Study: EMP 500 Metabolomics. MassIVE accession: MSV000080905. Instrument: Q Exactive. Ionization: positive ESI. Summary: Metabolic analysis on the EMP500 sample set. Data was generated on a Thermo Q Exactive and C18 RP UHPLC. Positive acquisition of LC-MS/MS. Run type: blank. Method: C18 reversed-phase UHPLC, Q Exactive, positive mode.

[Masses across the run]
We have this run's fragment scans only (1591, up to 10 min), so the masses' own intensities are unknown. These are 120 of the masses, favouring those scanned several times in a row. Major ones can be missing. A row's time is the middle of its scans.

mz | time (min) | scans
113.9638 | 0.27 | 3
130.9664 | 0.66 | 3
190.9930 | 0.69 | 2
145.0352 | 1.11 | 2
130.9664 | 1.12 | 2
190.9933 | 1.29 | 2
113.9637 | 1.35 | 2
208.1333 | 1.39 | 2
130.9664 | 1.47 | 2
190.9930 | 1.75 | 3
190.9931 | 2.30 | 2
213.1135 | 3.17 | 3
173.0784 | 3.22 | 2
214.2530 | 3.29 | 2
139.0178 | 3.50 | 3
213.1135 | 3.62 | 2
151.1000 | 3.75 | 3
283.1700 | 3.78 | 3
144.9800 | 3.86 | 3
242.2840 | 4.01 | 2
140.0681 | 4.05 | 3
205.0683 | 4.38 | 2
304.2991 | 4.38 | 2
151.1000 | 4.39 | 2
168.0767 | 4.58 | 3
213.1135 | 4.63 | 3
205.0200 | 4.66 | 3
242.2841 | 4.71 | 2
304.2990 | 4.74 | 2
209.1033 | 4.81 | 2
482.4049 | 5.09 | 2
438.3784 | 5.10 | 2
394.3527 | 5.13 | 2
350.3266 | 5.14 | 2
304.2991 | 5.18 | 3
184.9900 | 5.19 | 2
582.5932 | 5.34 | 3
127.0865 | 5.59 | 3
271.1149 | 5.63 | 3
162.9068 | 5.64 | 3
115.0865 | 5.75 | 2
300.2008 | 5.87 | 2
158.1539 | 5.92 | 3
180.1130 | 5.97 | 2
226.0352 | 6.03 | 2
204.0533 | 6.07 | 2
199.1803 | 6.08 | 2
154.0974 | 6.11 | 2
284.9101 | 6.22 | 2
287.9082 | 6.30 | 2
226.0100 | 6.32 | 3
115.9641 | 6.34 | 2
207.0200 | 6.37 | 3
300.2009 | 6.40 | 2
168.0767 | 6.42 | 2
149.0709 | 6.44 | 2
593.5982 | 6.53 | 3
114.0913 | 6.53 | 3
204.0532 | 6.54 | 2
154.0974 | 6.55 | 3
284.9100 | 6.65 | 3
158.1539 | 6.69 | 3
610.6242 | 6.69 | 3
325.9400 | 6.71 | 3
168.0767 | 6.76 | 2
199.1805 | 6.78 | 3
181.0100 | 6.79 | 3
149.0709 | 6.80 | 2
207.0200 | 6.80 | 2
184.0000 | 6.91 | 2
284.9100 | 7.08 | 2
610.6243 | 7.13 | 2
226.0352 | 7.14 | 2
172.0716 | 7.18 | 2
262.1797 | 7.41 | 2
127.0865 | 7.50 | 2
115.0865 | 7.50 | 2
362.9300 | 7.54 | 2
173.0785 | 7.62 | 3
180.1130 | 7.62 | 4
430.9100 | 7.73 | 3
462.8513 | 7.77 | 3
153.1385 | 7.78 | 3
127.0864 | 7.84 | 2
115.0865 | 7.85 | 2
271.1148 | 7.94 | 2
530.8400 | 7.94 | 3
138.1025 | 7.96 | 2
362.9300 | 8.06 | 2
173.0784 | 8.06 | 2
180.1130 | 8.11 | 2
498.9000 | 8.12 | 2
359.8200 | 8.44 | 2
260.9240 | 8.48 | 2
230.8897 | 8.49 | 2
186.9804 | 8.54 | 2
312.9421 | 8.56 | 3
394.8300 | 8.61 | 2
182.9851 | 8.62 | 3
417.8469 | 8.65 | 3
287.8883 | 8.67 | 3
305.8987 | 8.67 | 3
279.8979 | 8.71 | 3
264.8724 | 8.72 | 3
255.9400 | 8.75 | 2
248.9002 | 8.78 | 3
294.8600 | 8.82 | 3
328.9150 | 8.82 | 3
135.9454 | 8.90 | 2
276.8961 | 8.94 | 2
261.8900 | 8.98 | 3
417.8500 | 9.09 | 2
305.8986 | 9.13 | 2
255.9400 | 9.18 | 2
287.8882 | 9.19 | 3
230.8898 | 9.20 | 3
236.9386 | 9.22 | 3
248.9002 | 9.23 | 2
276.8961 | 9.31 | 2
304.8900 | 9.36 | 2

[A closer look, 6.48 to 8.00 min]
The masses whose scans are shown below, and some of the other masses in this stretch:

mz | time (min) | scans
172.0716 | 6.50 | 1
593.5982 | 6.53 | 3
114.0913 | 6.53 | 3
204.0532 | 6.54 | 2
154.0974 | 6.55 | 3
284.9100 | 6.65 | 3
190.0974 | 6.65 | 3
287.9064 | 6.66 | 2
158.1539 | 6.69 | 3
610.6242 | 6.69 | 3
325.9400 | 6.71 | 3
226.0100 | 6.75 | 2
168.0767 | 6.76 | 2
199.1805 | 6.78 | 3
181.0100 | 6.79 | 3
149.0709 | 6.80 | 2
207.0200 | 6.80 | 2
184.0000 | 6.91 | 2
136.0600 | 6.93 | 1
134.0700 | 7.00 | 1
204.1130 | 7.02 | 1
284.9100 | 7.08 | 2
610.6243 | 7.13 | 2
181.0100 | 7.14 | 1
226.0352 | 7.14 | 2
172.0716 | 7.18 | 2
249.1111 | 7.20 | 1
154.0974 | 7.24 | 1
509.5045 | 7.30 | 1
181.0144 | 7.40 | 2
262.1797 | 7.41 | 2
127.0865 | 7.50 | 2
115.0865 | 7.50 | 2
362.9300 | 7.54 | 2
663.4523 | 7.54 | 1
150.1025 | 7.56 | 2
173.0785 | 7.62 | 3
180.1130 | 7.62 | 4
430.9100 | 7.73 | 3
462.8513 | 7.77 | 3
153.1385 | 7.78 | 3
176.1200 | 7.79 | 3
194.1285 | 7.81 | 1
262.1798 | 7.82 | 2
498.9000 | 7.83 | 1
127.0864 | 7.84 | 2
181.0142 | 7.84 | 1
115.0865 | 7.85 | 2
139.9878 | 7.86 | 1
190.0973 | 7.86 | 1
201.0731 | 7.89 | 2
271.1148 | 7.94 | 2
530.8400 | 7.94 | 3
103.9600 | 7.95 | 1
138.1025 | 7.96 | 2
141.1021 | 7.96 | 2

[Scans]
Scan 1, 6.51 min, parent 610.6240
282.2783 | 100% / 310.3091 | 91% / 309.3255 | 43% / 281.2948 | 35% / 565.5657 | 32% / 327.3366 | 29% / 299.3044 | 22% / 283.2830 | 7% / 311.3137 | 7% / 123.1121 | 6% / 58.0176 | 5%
Composition C38H80N3O2+; not identified further. Another ion of the same compound would help confirm this.
Fragment ions:
  565.5657: C36H73N2O2+
  327.3366: C20H43N2O+
  309.3255: C20H41N2+
  282.2783: C18H36NO+
  281.2948: C18H37N2+

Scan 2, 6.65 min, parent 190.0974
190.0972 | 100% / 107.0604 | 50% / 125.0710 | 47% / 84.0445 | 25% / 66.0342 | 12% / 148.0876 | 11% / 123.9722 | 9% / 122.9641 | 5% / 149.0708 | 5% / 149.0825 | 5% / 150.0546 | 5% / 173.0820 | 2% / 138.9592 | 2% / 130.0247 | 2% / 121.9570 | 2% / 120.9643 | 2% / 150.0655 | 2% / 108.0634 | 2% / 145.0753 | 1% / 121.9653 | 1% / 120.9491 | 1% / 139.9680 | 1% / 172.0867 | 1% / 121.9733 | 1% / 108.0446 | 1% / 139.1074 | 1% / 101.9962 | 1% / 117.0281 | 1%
C10H12N3O+; most likely C10H11N3O as [M+H]+. No structure assigned.
Fragment ions:
  190.0972: C10H12N3O+ (precursor)
  149.0708: C8H9N2O+
  148.0876: C8H10N3+
  125.0710: C6H9N2O+
  107.0604: C6H7N2+
  84.0445: C4H6NO+
  66.0342: C4H4N+
Candidates for C10H11N3O [M+H]+, with the chance of each:
  20% Cc1cc(C)n2c(=O)cc(C)nc2n1 (in silico)
  80% none of these

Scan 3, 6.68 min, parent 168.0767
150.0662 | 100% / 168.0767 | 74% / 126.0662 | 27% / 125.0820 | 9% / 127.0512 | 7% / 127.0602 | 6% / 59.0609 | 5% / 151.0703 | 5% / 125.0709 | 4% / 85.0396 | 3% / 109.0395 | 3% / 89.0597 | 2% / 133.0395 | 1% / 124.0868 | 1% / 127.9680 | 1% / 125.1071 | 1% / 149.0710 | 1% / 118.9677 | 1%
C7H10N3O2+; most likely C7H9N3O2 as [M+H]+. No structure assigned.
Fragment ions:
  168.0767: C7H10N3O2+ (precursor)
  150.0662: C7H8N3O+
  127.0512: C5H7N2O2+
  126.0662: C5H8N3O+
  59.0609: C2H7N2+
Candidates for C7H9N3O2 [M+H]+, with the chance of each:
  6% N-(6-methoxypyrimidin-4-yl)acetamide, COc1cc(NC(C)=O)ncn1
  4% CC(=O)c1c(N)nc(C)[nH]c1=O (in silico)
  3% N-(2-methyl-6-oxo-1H-pyrimidin-4-yl)acetamide, CC(=O)Nc1cc(=O)[nH]c(C)n1 (in silico)
  87% none of these

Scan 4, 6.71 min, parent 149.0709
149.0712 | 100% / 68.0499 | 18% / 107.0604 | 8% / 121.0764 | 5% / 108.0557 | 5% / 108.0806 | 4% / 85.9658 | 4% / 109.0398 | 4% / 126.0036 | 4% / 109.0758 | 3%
Composition C8H9N2O+; not identified further.
Fragment ions:
  149.0712: C8H9N2O+ (precursor)
  121.0764: C7H9N2+
  109.0398: C5H5N2O+
  107.0604: C6H7N2+
  68.0499: C4H6N+

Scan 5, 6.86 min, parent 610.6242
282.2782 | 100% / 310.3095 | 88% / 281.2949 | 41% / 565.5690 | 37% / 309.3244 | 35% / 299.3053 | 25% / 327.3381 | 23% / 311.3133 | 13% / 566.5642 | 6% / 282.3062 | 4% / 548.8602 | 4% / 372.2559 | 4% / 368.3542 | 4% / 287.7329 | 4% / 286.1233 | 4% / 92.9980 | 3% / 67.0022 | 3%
Composition C38H80N3O2+; not identified further. Another ion of the same compound would help confirm this.
Fragment ions:
  566.5642: C35H72N3O2+
  565.5690: C36H73N2O2+
  368.3542: C23H46NO2+
  327.3381: C20H43N2O+
  310.3095: C20H40NO+
  299.3053: C18H39N2O+
  282.2782: C18H36NO+
  281.2949: C18H37N2+

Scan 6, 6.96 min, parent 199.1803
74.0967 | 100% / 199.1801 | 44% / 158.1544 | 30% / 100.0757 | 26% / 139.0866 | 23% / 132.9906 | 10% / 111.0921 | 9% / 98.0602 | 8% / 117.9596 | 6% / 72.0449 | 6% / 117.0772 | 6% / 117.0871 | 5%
Composition C11H23N2O+; not identified further.
Fragment ions:
  199.1801: C11H23N2O+ (precursor)
  158.1544: C9H20NO+
  111.0921: C6H11N2+
  100.0757: C5H10NO+
  98.0602: C5H8NO+
  74.0967: C4H12N+
  72.0449: C3H6NO+

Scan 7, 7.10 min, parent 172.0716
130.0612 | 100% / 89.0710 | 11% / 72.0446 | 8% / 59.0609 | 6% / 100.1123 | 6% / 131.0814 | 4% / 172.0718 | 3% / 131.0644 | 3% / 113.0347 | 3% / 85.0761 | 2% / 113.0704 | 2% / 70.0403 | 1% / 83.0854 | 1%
C6H10N3O3+; most likely C6H9N3O3 as [M+H]+. No structure assigned.
Fragment ions:
  172.0718: C6H10N3O3+ (precursor)
  130.0612: C4H8N3O2+
  89.0710: C3H9N2O+
  72.0446: C3H6NO+
  59.0609: C2H7N2+
Candidates for C6H9N3O3 [M+H]+, with the chance of each:
  9% CC(=O)NC1CNC(=O)NC1=O (in silico)
  8% N-(4-methyl-2,5-dioxoimidazolidin-4-yl)acetamide, CC(=O)NC1(C)NC(=O)NC1=O
  7% N-[(2,5-dioxoimidazolidin-4-yl)methyl]acetamide, CC(=O)NCC1NC(=O)NC1=O
  5% N-(3-methyl-2,5-dioxoimidazolidin-4-yl)acetamide, CC(=O)NC1C(=O)NC(=O)N1C
  71% none of these

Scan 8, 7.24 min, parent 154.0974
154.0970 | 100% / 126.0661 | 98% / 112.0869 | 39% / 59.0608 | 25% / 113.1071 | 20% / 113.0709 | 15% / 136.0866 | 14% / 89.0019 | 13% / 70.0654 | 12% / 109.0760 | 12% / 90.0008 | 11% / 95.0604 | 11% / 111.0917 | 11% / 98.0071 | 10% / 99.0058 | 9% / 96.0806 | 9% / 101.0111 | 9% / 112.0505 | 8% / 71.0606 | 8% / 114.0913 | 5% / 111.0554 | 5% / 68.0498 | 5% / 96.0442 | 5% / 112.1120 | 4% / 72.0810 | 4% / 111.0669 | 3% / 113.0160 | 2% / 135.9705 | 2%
C7H12N3O+; most likely C7H11N3O as [M+H]+. No structure assigned.
Fragment ions:
  154.0970: C7H12N3O+ (precursor)
  136.0866: C7H10N3+
  126.0661: C5H8N3O+
  114.0913: C6H12NO+
  113.0709: C5H9N2O+
  112.0869: C5H10N3+
  112.0505: C4H6N3O+
  111.0917: C6H11N2+
  111.0554: C5H7N2O+
  109.0760: C6H9N2+
  96.0806: C6H10N+
  96.0442: C5H6NO+
  95.0604: C5H7N2+
  71.0606: C3H7N2+
  70.0654: C4H8N+
  68.0498: C4H6N+
  59.0608: C2H7N2+
Candidates for C7H11N3O [M+H]+, with the chance of each:
  34% N-Acetylhistamine, CC(=O)NCCc1c[nH]cn1
  66% none of these

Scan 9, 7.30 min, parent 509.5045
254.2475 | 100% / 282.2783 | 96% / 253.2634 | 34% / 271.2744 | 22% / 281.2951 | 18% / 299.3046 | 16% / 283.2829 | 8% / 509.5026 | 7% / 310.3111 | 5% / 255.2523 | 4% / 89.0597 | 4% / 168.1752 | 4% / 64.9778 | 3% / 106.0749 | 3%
C32H65N2O2+; most likely C32H64N2O2 as [M+H]+. No structure assigned.
Fragment ions:
  509.5026: C32H65N2O2+ (precursor)
  310.3111: C20H40NO+
  299.3046: C18H39N2O+
  282.2783: C18H36NO+
  281.2951: C18H37N2+
  271.2744: C16H35N2O+
  254.2475: C16H32NO+
  253.2634: C16H33N2+
Candidates for C32H64N2O2 [M+H]+, with the chance of each:
  50% N-[2-(tetradecanoylamino)ethyl]hexadecanamide, CCCCCCCCCCCCCCCC(=O)NCCNC(=O)CCCCCCCCCCCCC
  50% none of these

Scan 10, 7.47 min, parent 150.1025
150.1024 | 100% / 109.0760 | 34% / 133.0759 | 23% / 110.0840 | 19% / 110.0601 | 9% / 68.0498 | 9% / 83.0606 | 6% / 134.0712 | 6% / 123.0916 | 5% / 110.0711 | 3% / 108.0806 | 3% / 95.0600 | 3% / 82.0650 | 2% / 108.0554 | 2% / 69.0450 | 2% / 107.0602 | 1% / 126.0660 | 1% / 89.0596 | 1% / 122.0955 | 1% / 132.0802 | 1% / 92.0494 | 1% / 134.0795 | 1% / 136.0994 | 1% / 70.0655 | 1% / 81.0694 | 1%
Composition C8H12N3+; not identified further.
Fragment ions:
  150.1024: C8H12N3+ (precursor)
  134.0712: C7H8N3+
  133.0759: C8H9N2+
  123.0916: C7H11N2+
  110.0711: C5H8N3+
  109.0760: C6H9N2+
  108.0806: C7H10N+
  108.0554: C5H6N3+
  95.0600: C5H7N2+
  83.0606: C4H7N2+
  82.0650: C5H8N+
  69.0450: C3H5N2+
  68.0498: C4H6N+

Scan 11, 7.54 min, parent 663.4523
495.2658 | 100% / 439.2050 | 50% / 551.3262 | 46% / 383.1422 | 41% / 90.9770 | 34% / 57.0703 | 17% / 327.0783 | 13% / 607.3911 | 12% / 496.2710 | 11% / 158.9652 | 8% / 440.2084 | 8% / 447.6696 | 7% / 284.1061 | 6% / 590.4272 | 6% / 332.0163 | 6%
Likely Tris(2,4-di-tert-butylphenyl)phosphate, CC(C)(C)c1ccc(OP(=O)(Oc2ccc(C(C)(C)C)cc2C(C)(C)C)Oc2ccc(C(C)(C)C)cc2C(C)(C)C)c(C(C)(C)C)c1 (C42H63O4P, [M+H]+). Class: Organic phosphoric acids and derivatives.
Fragment ions:
  607.3911: C38H56O4P+
  551.3262: C34H48O4P+
  495.2658: C30H40O4P+
  439.2050: C26H32O4P+
  383.1422: C22H24O4P+
  327.0783: C18H16O4P+
  57.0703: C4H9+ from *C(C)(C)C
Candidates for C42H63O4P [M+H]+, with the chance of each:
  80% Tris(2,4-di-tert-butylphenyl)phosphate, CC(C)(C)c1ccc(OP(=O)(Oc2ccc(C(C)(C)C)cc2C(C)(C)C)Oc2ccc(C(C)(C)C)cc2C(C)(C)C)c(C(C)(C)C)c1
  20% none of these

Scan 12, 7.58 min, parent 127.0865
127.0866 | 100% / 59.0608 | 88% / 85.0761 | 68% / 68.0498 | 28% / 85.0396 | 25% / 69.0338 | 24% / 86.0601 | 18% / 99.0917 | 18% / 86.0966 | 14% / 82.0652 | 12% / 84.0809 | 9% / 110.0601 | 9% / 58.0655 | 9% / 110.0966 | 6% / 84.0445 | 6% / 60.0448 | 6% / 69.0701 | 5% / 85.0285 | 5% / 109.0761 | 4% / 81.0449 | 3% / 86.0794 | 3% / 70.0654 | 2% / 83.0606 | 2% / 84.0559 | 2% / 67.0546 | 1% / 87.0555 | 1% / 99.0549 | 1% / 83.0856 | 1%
C6H11N2O+; most likely C6H10N2O as [M+H]+. No structure assigned.
Fragment ions:
  127.0866: C6H11N2O+ (precursor)
  110.0601: C6H8NO+
  109.0761: C6H9N2+
  99.0917: C5H11N2+
  86.0601: C4H8NO+
  85.0761: C4H9N2+
  85.0396: C3H5N2O+
  84.0809: C5H10N+
  84.0445: C4H6NO+
  82.0652: C5H8N+
  69.0701: C5H9+
  69.0338: C4H5O+
  68.0498: C4H6N+
  60.0448: C2H6NO+
  59.0608: C2H7N2+
  58.0655: C3H8N+
Candidates for C6H10N2O [M+H]+, with the chance of each:
  45% 2,4-dimethyl-4,5-dihydro-1H-pyrimidin-6-one, CC1=NC(C)CC(=O)N1
  6% 2-methyl-1,4,5,6-tetrahydro-1,3-diazepin-7-one, CC1=NCCCC(=O)N1
  49% none of these

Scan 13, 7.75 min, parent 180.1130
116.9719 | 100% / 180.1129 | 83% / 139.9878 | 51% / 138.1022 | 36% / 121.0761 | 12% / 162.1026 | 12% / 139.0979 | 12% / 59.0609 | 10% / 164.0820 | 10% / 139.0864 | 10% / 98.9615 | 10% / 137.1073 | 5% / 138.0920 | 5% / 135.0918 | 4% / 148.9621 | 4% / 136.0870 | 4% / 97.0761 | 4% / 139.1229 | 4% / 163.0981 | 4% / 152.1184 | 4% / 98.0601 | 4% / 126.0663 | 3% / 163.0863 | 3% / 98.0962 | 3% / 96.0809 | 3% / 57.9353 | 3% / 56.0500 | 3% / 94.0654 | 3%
C9H14N3O+; most likely C9H13N3O as [M+H]+. No structure assigned.

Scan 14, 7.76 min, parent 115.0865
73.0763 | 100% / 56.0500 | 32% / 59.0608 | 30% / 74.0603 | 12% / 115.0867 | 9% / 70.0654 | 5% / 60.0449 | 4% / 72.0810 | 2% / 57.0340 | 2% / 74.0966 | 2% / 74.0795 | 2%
C5H11N2O+; most likely C5H10N2O as [M+H]+. No structure assigned.
Fragment ions:
  115.0867: C5H11N2O+ (precursor)
  74.0603: C3H8NO+
  73.0763: C3H9N2+
  70.0654: C4H8N+
  59.0608: C2H7N2+
  56.0500: C3H6N+
Candidates for C5H10N2O [M+H]+, with the chance of each:
  10% N-(1-aminopropylidene)acetamide, CCC(N)=NC(C)=O
  5% N-ethanimidoyl-N-methylacetamide, CC(=N)N(C)C(C)=O
  85% none of these

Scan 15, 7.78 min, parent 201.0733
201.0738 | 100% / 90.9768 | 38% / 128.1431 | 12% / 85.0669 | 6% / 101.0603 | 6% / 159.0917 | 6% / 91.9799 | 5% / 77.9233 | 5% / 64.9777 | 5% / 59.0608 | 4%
Best ion formula, uncertain: C7H14NaO5+. A better scan would help confirm this.

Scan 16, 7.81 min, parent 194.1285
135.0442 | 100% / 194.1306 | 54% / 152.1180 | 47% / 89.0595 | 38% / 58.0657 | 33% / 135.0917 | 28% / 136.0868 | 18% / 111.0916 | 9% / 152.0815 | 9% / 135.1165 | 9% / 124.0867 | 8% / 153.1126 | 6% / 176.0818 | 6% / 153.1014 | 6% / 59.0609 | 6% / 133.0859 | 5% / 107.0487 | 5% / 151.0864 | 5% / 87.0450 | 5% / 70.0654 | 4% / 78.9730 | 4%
Best ion formula, uncertain: C10H16N3O+. A better scan would help confirm this.

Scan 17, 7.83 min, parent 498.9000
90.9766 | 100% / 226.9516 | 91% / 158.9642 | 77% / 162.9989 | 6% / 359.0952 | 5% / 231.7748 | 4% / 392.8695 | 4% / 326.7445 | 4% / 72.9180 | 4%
Likely salt cluster ion.

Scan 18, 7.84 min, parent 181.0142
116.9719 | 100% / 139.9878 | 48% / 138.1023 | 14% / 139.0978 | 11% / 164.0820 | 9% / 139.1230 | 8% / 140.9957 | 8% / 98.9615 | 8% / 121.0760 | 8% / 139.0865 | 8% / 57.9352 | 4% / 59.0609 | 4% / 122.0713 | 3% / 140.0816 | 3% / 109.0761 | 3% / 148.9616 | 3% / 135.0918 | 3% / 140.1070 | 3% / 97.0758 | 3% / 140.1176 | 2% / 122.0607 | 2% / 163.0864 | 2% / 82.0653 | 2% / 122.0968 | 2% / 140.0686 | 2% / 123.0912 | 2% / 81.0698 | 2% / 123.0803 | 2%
Reads as nickel adduct ion (NiC6H9N3+).

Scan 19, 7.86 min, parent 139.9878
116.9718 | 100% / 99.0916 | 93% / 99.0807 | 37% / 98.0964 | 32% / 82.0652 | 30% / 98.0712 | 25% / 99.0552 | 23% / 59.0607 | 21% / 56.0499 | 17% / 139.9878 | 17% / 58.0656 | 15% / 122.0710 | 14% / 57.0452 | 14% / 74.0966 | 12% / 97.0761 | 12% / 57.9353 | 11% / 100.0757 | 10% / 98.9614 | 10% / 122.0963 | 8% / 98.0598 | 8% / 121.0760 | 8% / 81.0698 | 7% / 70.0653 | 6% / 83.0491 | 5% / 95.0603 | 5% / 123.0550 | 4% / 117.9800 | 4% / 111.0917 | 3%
No confident formula. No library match.

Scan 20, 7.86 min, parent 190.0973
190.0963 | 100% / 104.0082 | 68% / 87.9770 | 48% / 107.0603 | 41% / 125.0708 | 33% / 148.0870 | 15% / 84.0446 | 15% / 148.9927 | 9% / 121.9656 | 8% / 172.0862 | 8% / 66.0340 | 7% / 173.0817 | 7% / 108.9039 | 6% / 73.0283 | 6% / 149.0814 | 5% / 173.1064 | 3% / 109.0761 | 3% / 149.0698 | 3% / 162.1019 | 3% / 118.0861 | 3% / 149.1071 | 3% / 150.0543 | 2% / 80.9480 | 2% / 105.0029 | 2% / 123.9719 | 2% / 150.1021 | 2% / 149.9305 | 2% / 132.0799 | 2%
Best ion formula, uncertain: C10H12N3O+.

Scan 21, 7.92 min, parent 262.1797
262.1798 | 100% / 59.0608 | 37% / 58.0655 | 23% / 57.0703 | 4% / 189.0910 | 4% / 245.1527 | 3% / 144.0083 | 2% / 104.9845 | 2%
Composition C16H24NO2+; not identified further. A better scan would help confirm this.

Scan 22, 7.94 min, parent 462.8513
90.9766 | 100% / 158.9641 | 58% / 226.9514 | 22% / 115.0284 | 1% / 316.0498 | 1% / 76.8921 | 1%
Reads as salt cluster ion (C4H8O10Cl2Na6K+).

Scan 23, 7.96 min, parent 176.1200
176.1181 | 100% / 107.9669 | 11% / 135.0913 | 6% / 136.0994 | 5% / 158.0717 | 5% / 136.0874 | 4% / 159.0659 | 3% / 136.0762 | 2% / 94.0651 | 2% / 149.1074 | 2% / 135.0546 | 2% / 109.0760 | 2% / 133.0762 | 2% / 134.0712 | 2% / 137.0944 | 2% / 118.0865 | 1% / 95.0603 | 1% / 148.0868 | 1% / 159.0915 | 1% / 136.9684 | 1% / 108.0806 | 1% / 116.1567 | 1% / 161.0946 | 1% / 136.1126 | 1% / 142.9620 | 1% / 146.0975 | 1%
Best ion formula, uncertain: C10H14N3+.
Fragment ions:
  176.1181: C10H14N3+ (precursor)
  161.0946: C9H11N3+•
  159.0915: C10H11N2+
  149.1074: C9H13N2+
  148.0868: C8H10N3+
  137.0944: C7H11N3+•
  136.1126: C9H14N+
  136.0994: C8H12N2+•
  136.0874: C7H10N3+
  135.0913: C8H11N2+
  134.0712: C7H8N3+
  133.0762: C8H9N2+
  109.0760: C6H9N2+
  108.0806: C7H10N+
  95.0603: C5H7N2+
  94.0651: C6H8N+

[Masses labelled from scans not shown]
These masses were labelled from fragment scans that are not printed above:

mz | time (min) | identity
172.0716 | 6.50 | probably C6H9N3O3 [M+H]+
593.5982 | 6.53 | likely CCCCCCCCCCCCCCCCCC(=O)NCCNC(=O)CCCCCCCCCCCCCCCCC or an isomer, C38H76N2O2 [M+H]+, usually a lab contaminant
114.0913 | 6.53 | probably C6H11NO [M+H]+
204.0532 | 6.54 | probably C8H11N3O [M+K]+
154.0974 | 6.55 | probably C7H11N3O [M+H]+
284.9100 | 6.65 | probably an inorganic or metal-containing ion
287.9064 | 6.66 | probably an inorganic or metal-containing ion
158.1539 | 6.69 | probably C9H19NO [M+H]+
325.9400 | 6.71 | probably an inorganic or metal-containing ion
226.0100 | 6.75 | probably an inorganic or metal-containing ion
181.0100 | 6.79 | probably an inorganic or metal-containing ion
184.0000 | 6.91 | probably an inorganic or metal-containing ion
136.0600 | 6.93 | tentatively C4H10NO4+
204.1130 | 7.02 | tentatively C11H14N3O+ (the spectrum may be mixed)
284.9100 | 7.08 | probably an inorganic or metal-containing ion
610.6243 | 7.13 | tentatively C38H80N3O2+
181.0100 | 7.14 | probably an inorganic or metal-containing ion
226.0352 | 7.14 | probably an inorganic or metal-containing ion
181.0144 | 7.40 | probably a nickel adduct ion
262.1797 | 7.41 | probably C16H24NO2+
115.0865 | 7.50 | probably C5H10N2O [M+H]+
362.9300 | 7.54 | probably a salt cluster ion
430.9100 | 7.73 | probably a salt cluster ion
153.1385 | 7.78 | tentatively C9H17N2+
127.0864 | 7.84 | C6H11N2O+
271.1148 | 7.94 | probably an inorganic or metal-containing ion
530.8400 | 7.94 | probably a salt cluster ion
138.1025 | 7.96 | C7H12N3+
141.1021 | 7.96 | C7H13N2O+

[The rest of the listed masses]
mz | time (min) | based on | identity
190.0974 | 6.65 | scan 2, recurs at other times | probably C10H11N3O [M+H]+ (perhaps background, or a peak's tail)
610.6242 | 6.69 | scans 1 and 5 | probably C38H80N3O2+
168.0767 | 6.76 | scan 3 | probably C7H9N3O2 [M+H]+
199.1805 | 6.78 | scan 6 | C11H23N2O+
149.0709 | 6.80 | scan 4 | C8H9N2O+
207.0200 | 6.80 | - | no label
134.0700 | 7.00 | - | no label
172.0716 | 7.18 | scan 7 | probably C6H9N3O3 [M+H]+
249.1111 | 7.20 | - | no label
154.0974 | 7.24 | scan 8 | probably C7H11N3O [M+H]+
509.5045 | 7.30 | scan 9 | probably C32H64N2O2 [M+H]+
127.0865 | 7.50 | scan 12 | probably C6H10N2O [M+H]+
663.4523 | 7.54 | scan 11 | likely Tris(2,4-di-tert-butylphenyl)phosphate, C42H63O4P [M+H]+, usually a lab contaminant
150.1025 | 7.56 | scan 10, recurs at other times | C8H12N3+ (perhaps background, or a peak's tail)
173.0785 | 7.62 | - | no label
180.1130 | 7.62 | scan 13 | probably C9H13N3O [M+H]+
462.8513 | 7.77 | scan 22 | probably a salt cluster ion
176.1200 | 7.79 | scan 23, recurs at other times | tentatively C10H14N3+ (perhaps background, or a peak's tail)
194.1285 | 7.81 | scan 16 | tentatively C10H16N3O+
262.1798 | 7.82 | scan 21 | probably C16H24NO2+
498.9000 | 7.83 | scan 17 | probably a salt cluster ion
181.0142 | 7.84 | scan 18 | probably a nickel adduct ion
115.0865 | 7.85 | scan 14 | probably C5H10N2O [M+H]+
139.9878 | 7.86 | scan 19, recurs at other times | no label (perhaps background, or a peak's tail)
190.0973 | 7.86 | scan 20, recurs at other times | tentatively C10H12N3O+ (perhaps background, or a peak's tail)
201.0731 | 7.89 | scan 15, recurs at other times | tentatively C7H14NaO5+ (perhaps background, or a peak's tail)
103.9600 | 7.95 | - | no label